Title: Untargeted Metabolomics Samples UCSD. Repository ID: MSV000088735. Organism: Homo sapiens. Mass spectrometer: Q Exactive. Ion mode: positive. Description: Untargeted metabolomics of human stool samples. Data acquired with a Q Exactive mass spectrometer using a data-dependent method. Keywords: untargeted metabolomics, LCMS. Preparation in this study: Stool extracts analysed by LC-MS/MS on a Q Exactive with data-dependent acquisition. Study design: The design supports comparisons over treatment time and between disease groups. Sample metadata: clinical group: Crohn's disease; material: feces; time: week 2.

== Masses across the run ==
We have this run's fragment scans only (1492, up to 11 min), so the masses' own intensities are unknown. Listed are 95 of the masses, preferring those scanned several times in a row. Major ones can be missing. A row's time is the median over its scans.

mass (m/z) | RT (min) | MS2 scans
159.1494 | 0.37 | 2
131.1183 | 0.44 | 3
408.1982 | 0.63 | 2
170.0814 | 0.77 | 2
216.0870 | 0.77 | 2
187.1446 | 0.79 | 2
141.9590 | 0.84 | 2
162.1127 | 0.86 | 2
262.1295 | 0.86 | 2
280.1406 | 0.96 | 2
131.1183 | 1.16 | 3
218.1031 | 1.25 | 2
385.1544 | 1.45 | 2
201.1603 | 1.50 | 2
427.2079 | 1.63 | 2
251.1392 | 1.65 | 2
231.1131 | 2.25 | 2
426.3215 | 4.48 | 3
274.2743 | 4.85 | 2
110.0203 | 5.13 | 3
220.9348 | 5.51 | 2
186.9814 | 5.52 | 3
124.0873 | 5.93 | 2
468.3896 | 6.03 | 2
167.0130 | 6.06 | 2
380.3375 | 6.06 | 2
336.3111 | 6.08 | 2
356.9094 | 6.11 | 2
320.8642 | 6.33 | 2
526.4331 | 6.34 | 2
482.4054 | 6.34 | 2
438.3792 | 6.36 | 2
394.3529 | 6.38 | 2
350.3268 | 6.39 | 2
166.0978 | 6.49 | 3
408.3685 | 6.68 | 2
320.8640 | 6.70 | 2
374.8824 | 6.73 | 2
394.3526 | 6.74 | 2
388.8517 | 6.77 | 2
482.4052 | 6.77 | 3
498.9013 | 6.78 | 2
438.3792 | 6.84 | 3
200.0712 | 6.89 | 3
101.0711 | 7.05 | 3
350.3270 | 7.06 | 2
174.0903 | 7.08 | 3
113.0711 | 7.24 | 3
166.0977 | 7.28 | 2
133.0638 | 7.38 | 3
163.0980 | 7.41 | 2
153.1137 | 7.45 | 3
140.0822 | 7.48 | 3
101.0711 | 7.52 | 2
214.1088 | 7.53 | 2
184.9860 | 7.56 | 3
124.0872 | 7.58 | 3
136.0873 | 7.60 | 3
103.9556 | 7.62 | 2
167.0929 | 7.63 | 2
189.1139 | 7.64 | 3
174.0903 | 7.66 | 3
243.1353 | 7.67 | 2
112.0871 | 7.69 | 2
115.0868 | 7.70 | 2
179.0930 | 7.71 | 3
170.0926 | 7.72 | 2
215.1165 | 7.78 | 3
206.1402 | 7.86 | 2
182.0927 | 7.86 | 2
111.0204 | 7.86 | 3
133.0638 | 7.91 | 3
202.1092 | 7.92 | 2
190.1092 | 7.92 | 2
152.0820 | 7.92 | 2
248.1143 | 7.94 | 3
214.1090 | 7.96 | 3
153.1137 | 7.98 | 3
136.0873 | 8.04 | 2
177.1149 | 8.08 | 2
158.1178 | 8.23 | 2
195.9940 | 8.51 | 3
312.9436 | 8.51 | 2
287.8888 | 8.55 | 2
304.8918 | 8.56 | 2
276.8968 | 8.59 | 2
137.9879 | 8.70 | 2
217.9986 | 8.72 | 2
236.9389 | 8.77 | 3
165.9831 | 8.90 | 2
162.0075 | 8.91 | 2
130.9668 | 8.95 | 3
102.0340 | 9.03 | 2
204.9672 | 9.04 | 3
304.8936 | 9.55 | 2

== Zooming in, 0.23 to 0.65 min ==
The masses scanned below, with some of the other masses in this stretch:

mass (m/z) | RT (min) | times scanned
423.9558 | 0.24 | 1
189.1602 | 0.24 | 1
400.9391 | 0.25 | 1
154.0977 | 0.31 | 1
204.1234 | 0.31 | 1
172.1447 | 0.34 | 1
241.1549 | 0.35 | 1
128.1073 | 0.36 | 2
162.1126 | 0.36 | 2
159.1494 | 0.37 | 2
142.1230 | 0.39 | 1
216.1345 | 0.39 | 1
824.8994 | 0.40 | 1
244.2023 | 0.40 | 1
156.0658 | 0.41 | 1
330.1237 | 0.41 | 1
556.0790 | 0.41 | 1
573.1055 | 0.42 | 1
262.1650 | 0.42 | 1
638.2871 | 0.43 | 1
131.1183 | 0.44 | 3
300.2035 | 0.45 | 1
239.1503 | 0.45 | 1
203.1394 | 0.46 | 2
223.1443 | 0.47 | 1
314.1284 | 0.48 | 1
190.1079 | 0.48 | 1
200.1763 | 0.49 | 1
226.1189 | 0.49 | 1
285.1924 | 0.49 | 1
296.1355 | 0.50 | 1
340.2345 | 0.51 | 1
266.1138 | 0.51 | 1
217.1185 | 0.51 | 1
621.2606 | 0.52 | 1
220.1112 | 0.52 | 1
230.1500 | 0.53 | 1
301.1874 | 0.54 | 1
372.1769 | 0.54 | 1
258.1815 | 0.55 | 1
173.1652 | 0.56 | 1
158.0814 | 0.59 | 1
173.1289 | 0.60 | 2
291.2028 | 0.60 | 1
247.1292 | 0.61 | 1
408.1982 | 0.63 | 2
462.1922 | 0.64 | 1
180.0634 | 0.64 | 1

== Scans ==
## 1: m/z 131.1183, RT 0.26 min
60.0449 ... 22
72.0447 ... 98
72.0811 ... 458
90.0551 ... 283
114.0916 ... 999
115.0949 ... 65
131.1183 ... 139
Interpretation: C6H14N2O, seen as [M+H]+. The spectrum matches N-acetylputrescine, CC(=O)NCCCCN (MSI level 2).
Assigned peaks: 131.1183: C6H15N2O+ precursor; 114.0916: C6H12NO+ (loss of NH3); 72.0811: C4H10N+ (piece *CCCCN); 72.0447: C3H6NO+ (loss of C3H9N); 60.0449: C2H6NO+ (loss of C4H9N)

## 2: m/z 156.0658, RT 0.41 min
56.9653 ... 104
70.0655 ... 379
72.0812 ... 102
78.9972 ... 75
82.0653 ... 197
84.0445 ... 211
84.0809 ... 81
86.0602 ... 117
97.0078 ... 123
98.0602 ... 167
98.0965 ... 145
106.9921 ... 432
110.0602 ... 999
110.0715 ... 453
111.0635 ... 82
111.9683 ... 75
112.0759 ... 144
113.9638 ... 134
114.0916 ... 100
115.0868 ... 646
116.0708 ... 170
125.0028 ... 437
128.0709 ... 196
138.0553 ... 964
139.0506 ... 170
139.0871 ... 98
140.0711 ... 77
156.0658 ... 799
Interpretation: Likely formula C7H9NO3 ([M+H]+, ion C7H10NO3+).
Assigned peaks: 156.0658: C7H10NO3+ precursor; 138.0553: C7H8NO2+ (loss of H2O); 128.0709: C6H10NO2+ (loss of CO); 112.0759: C6H10NO+ (loss of CO2); 110.0602: C6H8NO+ (loss of CH2O2); 98.0602: C5H8NO+ (loss of C2H2O2); 86.0602: C4H8NO+ (loss of C3H2O2); 84.0809: C5H10N+ (loss of C2O3); 84.0445: C4H6NO+ (loss of C3H4O2); 82.0653: C5H8N+ (loss of C2H2O3); 72.0812: C4H10N+ (loss of C3O3); 70.0655: C4H8N+ (loss of C3H2O3)

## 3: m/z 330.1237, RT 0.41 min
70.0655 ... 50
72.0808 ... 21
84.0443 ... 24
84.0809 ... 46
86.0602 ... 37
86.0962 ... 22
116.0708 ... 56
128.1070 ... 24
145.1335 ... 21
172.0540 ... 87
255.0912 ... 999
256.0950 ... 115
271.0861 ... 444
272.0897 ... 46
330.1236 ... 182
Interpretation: Tentative formulas, best first: C11H26NO6P2+, score 0.12. Precursor loses C2H5NO2 to 255.0912. Low-mass fragments fit 116.0708 C5H10NO2+.

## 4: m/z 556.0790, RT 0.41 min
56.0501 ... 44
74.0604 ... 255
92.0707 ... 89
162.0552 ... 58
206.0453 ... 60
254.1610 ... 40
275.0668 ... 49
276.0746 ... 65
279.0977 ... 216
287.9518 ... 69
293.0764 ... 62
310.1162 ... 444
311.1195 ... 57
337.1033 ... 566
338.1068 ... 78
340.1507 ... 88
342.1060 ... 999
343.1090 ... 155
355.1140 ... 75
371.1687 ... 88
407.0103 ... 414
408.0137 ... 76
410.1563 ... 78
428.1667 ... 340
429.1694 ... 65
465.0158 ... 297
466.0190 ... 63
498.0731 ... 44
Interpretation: Precursor loses C3H9NO2 to 465.0158. Low-mass fragments fit 92.0707 C3H10NO2+, 74.0604 C3H8NO+.

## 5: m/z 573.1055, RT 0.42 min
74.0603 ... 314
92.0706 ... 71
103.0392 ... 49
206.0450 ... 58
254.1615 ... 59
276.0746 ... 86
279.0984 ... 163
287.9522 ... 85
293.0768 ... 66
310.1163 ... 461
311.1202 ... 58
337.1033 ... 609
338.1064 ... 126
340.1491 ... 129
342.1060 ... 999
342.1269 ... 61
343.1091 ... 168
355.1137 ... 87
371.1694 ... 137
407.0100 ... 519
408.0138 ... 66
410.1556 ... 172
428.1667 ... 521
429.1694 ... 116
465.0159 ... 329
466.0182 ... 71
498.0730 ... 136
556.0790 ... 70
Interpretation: Precursor loses C2H5NO2 to 498.0730. Low-mass fragments fit 92.0706 C3H10NO2+, 74.0603 C3H8NO+.

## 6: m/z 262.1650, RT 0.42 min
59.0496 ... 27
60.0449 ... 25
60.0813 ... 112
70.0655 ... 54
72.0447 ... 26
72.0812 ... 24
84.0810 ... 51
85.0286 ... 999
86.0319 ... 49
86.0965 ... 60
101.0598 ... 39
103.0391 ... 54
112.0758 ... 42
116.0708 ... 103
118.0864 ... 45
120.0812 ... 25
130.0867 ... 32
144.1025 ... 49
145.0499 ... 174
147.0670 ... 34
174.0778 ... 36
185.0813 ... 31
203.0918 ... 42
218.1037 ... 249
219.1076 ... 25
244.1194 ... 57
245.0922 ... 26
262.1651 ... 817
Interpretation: Lipid: CAR 5:0;O (C12H23NO5, [M+H]+).
Assigned peaks: 262.1651: C12H24NO5+ precursor; 203.0918: C9H15O5+ (loss of C3H9N); 145.0499: C6H9O4+ (loss of C6H15NO); 144.1025: C7H14NO2+ (loss of C5H10O3); 118.0864: C5H12NO2+ (loss of C7H12O3); 116.0708: C5H10NO2+ (loss of C7H14O3); 112.0758: C6H10NO+ (loss of C6H14O4); 103.0391: C4H7O3+ (loss of C8H17NO2); 86.0965: C5H12N+ (loss of C7H12O5); 85.0286: C4H5O2+ (loss of C8H19NO3); 84.0810: C5H10N+ (loss of C7H14O5); 70.0655: C4H8N+ (loss of C8H16O5); 60.0813: C3H10N+

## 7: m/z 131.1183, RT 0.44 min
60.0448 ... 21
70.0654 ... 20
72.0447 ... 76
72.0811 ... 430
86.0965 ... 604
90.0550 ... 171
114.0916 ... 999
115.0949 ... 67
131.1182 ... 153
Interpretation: Ion formula C6H15N2O+; adduct and structure open. Likely class: Carboximidic acids and derivatives. May be an in-source fragment.
Assigned peaks: 131.1182: C6H15N2O+ precursor; 114.0916: C6H12NO+ (loss of NH3); 86.0965: C5H12N+ (loss of CH3NO); 72.0811: C4H10N+ (loss of C2H5NO); 72.0447: C3H6NO+ (loss of C3H9N)

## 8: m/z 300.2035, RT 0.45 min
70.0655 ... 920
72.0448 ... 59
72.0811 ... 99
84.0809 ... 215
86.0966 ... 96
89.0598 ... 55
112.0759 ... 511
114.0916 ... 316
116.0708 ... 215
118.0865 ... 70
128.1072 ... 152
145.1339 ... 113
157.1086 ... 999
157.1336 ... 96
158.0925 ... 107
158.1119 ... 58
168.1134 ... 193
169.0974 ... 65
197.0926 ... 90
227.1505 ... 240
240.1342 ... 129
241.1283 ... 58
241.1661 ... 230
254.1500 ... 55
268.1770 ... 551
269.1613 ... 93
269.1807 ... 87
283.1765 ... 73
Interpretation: Best ion formula, uncertain: C13H26N5O3+.
Assigned peaks: 283.1765: C13H23N4O3+ (loss of NH3); 269.1613: C12H21N4O3+ (loss of CH5N); 268.1770: C12H22N5O2+ (loss of CH4O); 254.1500: C12H20N3O3+ (loss of CH6N2); 241.1661: C11H21N4O2+ (loss of C2H5NO); 240.1342: C11H18N3O3+ (loss of C2H8N2); 227.1505: C10H19N4O2+ (loss of C3H7NO); 197.0926: C9H13N2O3+ (loss of C4H13N3); 169.0974: C8H13N2O2+ (loss of C5H13N3O); 168.1134: C8H14N3O+ (loss of C5H12N2O2); 158.0925: C6H12N3O2+ (loss of C7H14N2O); 157.1336: C8H17N2O+ (loss of C5H9N3O2); 157.1086: C6H13N4O+ (loss of C7H13NO2); 145.1339: C7H17N2O+ (loss of C6H9N3O2); 128.1072: C7H14NO+ (loss of C6H12N4O2); 118.0865: C5H12NO2+ (loss of C8H14N4O); 116.0708: C5H10NO2+ (loss of C8H16N4O); 114.0916: C6H12NO+ (loss of C7H14N4O2); 112.0759: C6H10NO+ (loss of C7H16N4O2); 86.0966: C5H12N+; 84.0809: C5H10N+; 72.0811: C4H10N+; 72.0448: C3H6NO+; 70.0655: C4H8N+

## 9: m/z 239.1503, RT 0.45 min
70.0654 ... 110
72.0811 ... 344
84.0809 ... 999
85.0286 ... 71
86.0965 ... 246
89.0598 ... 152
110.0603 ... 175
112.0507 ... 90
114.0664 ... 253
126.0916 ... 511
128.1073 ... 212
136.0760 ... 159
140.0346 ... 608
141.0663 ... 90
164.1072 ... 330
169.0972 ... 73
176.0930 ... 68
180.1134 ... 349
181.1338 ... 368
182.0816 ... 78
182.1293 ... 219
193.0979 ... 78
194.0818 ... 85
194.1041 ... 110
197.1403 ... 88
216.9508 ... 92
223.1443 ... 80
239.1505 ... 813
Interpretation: Low-mass fragments fit 169.0972 C8H13N2O2+, 164.1072 C10H14NO+, 141.0663 C6H9N2O2+, 136.0760 C8H10NO+, 128.1073 C7H14NO+, 126.0916 C7H12NO+, 114.0664 C4H8N3O+, 112.0507 C4H6N3O+, 110.0603 C6H8NO+, 89.0598 C4H9O2+, 86.0965 C5H12N+, 84.0809 C5H10N+, 72.0811 C4H10N+, 70.0654 C4H8N+.

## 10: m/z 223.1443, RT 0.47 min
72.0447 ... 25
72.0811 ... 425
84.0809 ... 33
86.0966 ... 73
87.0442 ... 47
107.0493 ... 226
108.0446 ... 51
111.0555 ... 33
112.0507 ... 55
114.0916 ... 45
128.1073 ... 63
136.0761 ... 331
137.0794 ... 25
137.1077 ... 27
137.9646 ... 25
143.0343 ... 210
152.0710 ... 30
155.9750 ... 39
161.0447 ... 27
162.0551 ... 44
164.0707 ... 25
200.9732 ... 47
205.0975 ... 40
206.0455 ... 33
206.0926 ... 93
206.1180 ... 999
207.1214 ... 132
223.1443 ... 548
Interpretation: Ion formula C12H19N2O2+; adduct and structure open.
Assigned peaks: 223.1443: C12H19N2O2+ precursor; 206.1180: C12H16NO2+ (loss of NH3); 136.0761: C8H10NO+ (loss of C4H9NO); 128.1073: C7H14NO+ (loss of C5H5NO); 114.0916: C6H12NO+ (loss of C6H7NO); 108.0446: C6H6NO+ (loss of C6H13NO); 107.0493: C7H7O+ (loss of C5H12N2O); 87.0442: C4H7O2+ (loss of C8H12N2); 86.0966: C5H12N+ (loss of C7H7NO2); 72.0811: C4H10N+ (loss of C8H9NO2)

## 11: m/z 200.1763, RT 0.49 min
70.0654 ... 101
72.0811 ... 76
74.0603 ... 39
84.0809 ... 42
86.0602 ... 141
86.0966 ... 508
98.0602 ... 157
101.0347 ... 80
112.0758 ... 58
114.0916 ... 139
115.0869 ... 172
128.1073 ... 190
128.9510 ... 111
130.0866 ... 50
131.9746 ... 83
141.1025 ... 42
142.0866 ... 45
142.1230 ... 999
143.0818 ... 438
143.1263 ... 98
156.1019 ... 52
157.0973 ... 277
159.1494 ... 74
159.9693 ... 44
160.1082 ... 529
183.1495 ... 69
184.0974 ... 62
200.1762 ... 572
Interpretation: Best ion formula, uncertain: C10H22N3O+. Another ion of the same compound would help confirm this.
Assigned peaks: 200.1762: C10H22N3O+ precursor; 183.1495: C10H19N2O+ (loss of NH3); 159.1494: C8H19N2O+ (loss of C2H3N); 142.1230: C8H16NO+ (loss of C2H6N2); 141.1025: C7H13N2O+ (loss of C3H9N); 128.1073: C7H14NO+ (loss of C3H8N2); 115.0869: C5H11N2O+ (loss of C5H11N); 114.0916: C6H12NO+ (loss of C4H10N2); 112.0758: C6H10NO+ (loss of C4H12N2); 98.0602: C5H8NO+ (loss of C5H14N2); 86.0966: C5H12N+ (loss of C5H10N2O); 86.0602: C4H8NO+ (loss of C6H14N2); 84.0809: C5H10N+ (loss of C5H12N2O); 72.0811: C4H10N+ (loss of C6H12N2O); 70.0654: C4H8N+ (loss of C6H14N2O)

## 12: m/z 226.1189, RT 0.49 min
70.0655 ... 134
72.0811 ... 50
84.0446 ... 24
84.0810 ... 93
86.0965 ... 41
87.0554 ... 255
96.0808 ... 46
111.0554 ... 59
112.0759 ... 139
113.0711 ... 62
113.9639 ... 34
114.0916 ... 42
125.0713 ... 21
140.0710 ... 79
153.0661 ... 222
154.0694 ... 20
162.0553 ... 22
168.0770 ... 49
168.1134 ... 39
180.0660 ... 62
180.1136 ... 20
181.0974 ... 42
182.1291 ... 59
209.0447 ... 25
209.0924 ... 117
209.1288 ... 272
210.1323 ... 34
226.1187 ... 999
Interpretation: Ion formula C10H16N3O3+; adduct and structure open.
Assigned peaks: 226.1187: C10H16N3O3+ precursor; 209.0924: C10H13N2O3+ (loss of NH3); 182.1291: C9H16N3O+ (loss of CO2); 181.0974: C9H13N2O2+ (loss of CH3NO); 180.1136: C9H14N3O+ (loss of CH2O2); 180.0660: C9H10NO3+ (loss of CH6N2); 168.1134: C8H14N3O+ (loss of C2H2O2); 168.0770: C7H10N3O2+ (loss of C3H6O); 162.0553: C9H8NO2+; 153.0661: C7H9N2O2+ (loss of C3H7NO); 140.0710: C7H10NO2+ (loss of C3H6N2O); 125.0713: C6H9N2O+ (loss of C4H7NO2); 114.0916: C6H12NO+ (loss of C4H4N2O2); 113.0711: C5H9N2O+ (loss of C5H7NO2); 112.0759: C6H10NO+ (loss of C4H6N2O2); 111.0554: C5H7N2O+ (loss of C5H9NO2); 96.0808: C6H10N+ (loss of C4H6N2O3); 87.0554: C3H7N2O+ (loss of C7H9NO2); 86.0965: C5H12N+ (loss of C5H4N2O3); 84.0810: C5H10N+ (loss of C5H6N2O3); 84.0446: C4H6NO+ (loss of C6H10N2O2); 72.0811: C4H10N+ (loss of C6H6N2O3); 70.0655: C4H8N+ (loss of C6H8N2O3)

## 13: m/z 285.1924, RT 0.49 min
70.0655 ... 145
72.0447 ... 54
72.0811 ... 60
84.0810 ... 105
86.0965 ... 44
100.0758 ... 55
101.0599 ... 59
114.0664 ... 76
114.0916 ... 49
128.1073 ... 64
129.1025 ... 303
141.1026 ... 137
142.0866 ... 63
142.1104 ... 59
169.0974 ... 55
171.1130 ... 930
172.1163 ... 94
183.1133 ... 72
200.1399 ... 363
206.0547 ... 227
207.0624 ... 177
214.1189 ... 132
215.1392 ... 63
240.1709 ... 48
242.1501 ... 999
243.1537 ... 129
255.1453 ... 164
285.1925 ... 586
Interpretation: Likely formula C13H24N4O3 ([M+H]+, ion C13H25N4O3+).
Assigned peaks: 285.1925: C13H25N4O3+ precursor; 255.1453: C11H19N4O3+ (loss of C2H6); 242.1501: C11H20N3O3+ (loss of C2H5N); 240.1709: C12H22N3O2+ (loss of CH3NO); 215.1392: C10H19N2O3+ (loss of C3H6N2); 214.1189: C9H16N3O3+ (loss of C4H9N); 200.1399: C9H18N3O2+ (loss of C4H7NO); 183.1133: C9H15N2O2+ (loss of C4H10N2O); 171.1130: C8H15N2O2+ (loss of C5H10N2O); 169.0974: C8H13N2O2+ (loss of C5H12N2O); 142.0866: C7H12NO2+ (loss of C6H13N3O); 141.1026: C7H13N2O+ (loss of C6H12N2O2); 129.1025: C6H13N2O+ (loss of C7H12N2O2); 128.1073: C7H14NO+ (loss of C6H11N3O2); 114.0916: C6H12NO+ (loss of C7H13N3O2); 114.0664: C4H8N3O+ (loss of C9H17NO2); 101.0599: C5H9O2+ (loss of C8H16N4O); 100.0758: C5H10NO+ (loss of C8H15N3O2); 86.0965: C5H12N+ (loss of C8H13N3O3); 84.0810: C5H10N+; 72.0811: C4H10N+; 72.0447: C3H6NO+; 70.0655: C4H8N+

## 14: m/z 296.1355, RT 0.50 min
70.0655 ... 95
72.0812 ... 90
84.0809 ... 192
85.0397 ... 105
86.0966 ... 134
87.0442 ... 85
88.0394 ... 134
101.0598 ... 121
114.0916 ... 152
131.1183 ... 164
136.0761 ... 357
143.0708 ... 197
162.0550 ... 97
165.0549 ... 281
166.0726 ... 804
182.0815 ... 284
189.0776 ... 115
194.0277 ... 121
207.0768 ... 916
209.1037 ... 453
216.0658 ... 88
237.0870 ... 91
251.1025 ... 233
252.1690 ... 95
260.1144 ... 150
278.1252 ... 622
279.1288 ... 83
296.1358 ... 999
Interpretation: Likely formula C12H17N5O4 ([M+H]+, ion C12H18N5O4+).
Assigned peaks: 296.1358: C12H18N5O4+ precursor; 278.1252: C12H16N5O3+ (loss of H2O); 260.1144: C12H14N5O2+ (loss of 2 H2O); 237.0870: C11H13N2O4+ (loss of CH5N3); 209.1037: C9H13N4O2+ (loss of C3H5NO2); 207.0768: C10H11N2O3+ (loss of C2H7N3O); 189.0776: C9H9N4O+ (loss of C3H9NO3); 182.0815: C9H12NO3+ (loss of C3H6N4O); 166.0726: C6H8N5O+ (loss of C6H10O3); 165.0549: C9H9O3+ (loss of C3H9N5O); 162.0550: C9H8NO2+ (loss of C3H10N4O2); 143.0708: C7H11O3+ (loss of C5H7N5O); 136.0761: C8H10NO+ (loss of C4H8N4O3); 131.1183: C6H15N2O+ (loss of C6H3N3O3); 114.0916: C6H12NO+ (loss of C6H6N4O3); 101.0598: C5H9O2+ (loss of C7H9N5O2); 88.0394: C3H6NO2+; 87.0442: C4H7O2+; 86.0966: C5H12N+; 85.0397: C3H5N2O+; 84.0809: C5H10N+; 72.0812: C4H10N+; 70.0655: C4H8N+

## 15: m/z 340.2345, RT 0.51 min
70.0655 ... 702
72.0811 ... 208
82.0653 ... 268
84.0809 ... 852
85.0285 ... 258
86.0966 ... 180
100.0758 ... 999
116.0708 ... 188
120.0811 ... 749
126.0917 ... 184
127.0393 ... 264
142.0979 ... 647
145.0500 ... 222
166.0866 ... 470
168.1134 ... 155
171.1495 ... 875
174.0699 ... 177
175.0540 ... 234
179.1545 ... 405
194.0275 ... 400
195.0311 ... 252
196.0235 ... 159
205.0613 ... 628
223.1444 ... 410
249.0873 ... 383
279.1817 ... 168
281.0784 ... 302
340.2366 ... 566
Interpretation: Tentative formulas, best first: C16H30N5O3+, score 0.15. Low-mass fragments fit 171.1495 C9H19N2O+, 168.1134 C8H14N3O+, 142.0979 C6H12N3O+, 127.0393 C6H7O3+, 126.0917 C7H12NO+, 120.0811 C8H10N+, 116.0708 C5H10NO2+, 100.0758 C5H10NO+, 86.0966 C5H12N+, 85.0285 C4H5O2+, 84.0809 C5H10N+, 82.0653 C5H8N+, 72.0811 C4H10N+, 70.0655 C4H8N+.

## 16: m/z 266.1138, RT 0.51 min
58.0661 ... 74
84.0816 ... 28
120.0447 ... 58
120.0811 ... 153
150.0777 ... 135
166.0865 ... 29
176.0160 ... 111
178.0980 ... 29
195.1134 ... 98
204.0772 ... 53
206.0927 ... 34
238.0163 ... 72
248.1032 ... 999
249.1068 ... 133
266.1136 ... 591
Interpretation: Likely formula C12H15N3O4 ([M+H]+, ion C12H16N3O4+).
Assigned peaks: 266.1136: C12H16N3O4+ precursor; 248.1032: C12H14N3O3+ (loss of H2O); 204.0772: C10H10N3O2+ (loss of C2H6O2); 195.1134: C10H15N2O2+ (loss of C2HNO2); 120.0811: C8H10N+ (loss of C4H6N2O4); 120.0447: C7H6NO+ (loss of C5H10N2O3); 58.0661: C3H8N+

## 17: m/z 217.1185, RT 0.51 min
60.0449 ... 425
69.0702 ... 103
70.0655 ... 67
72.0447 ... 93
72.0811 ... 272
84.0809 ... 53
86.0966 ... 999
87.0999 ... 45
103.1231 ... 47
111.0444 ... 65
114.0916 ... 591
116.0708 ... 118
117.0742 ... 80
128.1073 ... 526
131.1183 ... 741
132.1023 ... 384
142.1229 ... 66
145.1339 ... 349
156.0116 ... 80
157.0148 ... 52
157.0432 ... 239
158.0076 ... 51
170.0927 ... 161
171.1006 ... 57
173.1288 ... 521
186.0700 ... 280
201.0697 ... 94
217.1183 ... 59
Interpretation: Likely formula C9H16N2O4 ([M+H]+, ion C9H17N2O4+).
Structure candidates for C9H16N2O4 [M+H]+, most likely first: 2-(5-acetamidopentylamino)-2-oxoacetic acid, CC(=O)NCCCCCNC(=O)C(=O)O (in silico) (0.13); none of these (0.87)
Assigned peaks: 217.1183: C9H17N2O4+ precursor; 173.1288: C8H17N2O2+ (loss of CO2); 145.1339: C7H17N2O+ (loss of C2O3); 142.1229: C8H16NO+ (loss of CHNO3); 132.1023: C6H14NO2+ (loss of C3H3NO2); 131.1183: C6H15N2O+ (loss of C3H2O3); 128.1073: C7H14NO+ (loss of C2H3NO3); 116.0708: C5H10NO2+ (loss of C4H7NO2); 114.0916: C6H12NO+ (loss of C3H5NO3); 111.0444: C6H7O2+ (loss of C3H10N2O2); 103.1231: C5H15N2+ (loss of C4H2O4); 86.0966: C5H12N+ (loss of C4H5NO4); 84.0809: C5H10N+ (loss of C4H7NO4); 72.0811: C4H10N+ (loss of C5H7NO4); 72.0447: C3H6NO+ (loss of C6H11NO3); 70.0655: C4H8N+ (loss of C5H9NO4); 69.0702: C5H9+ (loss of C4H8N2O4); 60.0449: C2H6NO+ (loss of C7H11NO3)

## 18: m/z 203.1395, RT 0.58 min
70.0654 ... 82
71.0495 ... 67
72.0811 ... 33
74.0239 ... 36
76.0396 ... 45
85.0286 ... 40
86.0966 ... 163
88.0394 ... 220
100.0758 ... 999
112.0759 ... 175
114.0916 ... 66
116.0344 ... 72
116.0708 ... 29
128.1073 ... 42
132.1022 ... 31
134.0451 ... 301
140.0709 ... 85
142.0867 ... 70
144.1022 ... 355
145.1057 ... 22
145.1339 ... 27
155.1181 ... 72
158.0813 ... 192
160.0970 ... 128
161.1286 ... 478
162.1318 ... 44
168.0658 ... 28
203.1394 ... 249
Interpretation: Ion formula C9H19N2O3+; adduct and structure open.
Assigned peaks: 203.1394: C9H19N2O3+ precursor; 161.1286: C7H17N2O2+ (loss of C2H2O); 160.0970: C7H14NO3+ (loss of C2H5N); 158.0813: C7H12NO3+ (loss of C2H7N); 155.1181: C8H15N2O+ (loss of CH4O2); 144.1022: C7H14NO2+ (loss of C2H5NO); 142.0867: C7H12NO2+ (loss of C2H7NO); 140.0709: C7H10NO2+; 128.1073: C7H14NO+ (loss of C2H5NO2); 116.0344: C4H6NO3+ (loss of C5H13N); 114.0916: C6H12NO+ (loss of C3H7NO2); 112.0759: C6H10NO+ (loss of C3H9NO2); 100.0758: C5H10NO+ (loss of C4H9NO2); 88.0394: C3H6NO2+ (loss of C6H13NO); 86.0966: C5H12N+ (loss of C4H7NO3); 76.0396: C2H6NO2+ (loss of C7H13NO); 71.0495: C4H7O+ (loss of C5H12N2O2); 70.0654: C4H8N+ (loss of C5H11NO3)

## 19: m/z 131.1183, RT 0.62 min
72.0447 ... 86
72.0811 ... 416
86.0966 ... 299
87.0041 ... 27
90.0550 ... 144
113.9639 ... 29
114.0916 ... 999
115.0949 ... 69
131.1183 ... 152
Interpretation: Ion formula C6H15N2O+; adduct and structure open.
Assigned peaks: 131.1183: C6H15N2O+ precursor; 114.0916: C6H12NO+ (loss of NH3); 86.0966: C5H12N+ (loss of CH3NO); 72.0811: C4H10N+ (loss of C2H5NO); 72.0447: C3H6NO+ (loss of C3H9N)

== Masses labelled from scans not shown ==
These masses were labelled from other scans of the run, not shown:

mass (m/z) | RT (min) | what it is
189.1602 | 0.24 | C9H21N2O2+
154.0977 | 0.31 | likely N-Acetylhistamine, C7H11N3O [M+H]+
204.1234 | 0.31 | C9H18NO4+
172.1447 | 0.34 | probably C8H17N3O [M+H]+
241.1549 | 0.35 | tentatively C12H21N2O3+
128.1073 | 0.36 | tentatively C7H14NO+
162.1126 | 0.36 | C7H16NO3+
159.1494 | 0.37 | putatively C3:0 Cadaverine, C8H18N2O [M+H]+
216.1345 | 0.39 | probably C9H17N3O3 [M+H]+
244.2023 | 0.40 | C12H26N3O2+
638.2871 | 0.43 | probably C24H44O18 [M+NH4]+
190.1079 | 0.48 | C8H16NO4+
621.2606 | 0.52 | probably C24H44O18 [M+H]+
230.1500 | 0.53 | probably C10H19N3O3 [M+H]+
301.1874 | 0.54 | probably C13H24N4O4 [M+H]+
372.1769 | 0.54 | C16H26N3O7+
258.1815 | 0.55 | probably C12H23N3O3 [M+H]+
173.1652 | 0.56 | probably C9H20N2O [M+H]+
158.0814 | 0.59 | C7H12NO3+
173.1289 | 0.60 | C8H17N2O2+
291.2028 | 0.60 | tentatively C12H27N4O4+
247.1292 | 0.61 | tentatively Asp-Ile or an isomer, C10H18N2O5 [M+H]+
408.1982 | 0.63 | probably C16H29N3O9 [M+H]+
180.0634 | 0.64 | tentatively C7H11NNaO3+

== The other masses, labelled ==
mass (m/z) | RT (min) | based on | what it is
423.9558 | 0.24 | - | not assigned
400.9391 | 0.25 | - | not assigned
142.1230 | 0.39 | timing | probably [M+H-NH3]+ of the molecule that gives 159.1494 (putatively C3:0 Cadaverine)
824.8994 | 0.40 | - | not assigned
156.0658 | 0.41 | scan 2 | probably C7H9NO3 [M+H]+
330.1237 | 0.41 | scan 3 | not assigned
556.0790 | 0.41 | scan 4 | not assigned
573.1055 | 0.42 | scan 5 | not assigned
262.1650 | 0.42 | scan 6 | CAR 5:0;O, C12H23NO5 [M+H]+
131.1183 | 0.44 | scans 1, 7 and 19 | putatively N-acetylputrescine, C6H14N2O [M+H]+
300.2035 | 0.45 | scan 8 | tentatively C13H26N5O3+
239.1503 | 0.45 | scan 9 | not assigned
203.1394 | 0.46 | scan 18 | C9H19N2O3+
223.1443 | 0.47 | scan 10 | C12H19N2O2+
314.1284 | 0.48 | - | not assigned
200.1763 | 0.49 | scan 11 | tentatively C10H22N3O+
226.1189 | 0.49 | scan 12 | C10H16N3O3+
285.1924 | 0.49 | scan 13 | probably C13H24N4O3 [M+H]+
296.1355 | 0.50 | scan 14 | probably C12H17N5O4 [M+H]+
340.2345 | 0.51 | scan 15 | not assigned
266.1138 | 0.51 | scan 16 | probably C12H15N3O4 [M+H]+
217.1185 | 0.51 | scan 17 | probably C9H16N2O4 [M+H]+
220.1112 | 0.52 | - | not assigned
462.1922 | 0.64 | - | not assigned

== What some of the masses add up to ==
- At 0.37 min, 2 masses probably come from one molecule, putatively C3:0 Cadaverine (C8H18N2O): 159.1494 [M+H]+ and 142.1230 [M+H-NH3]+.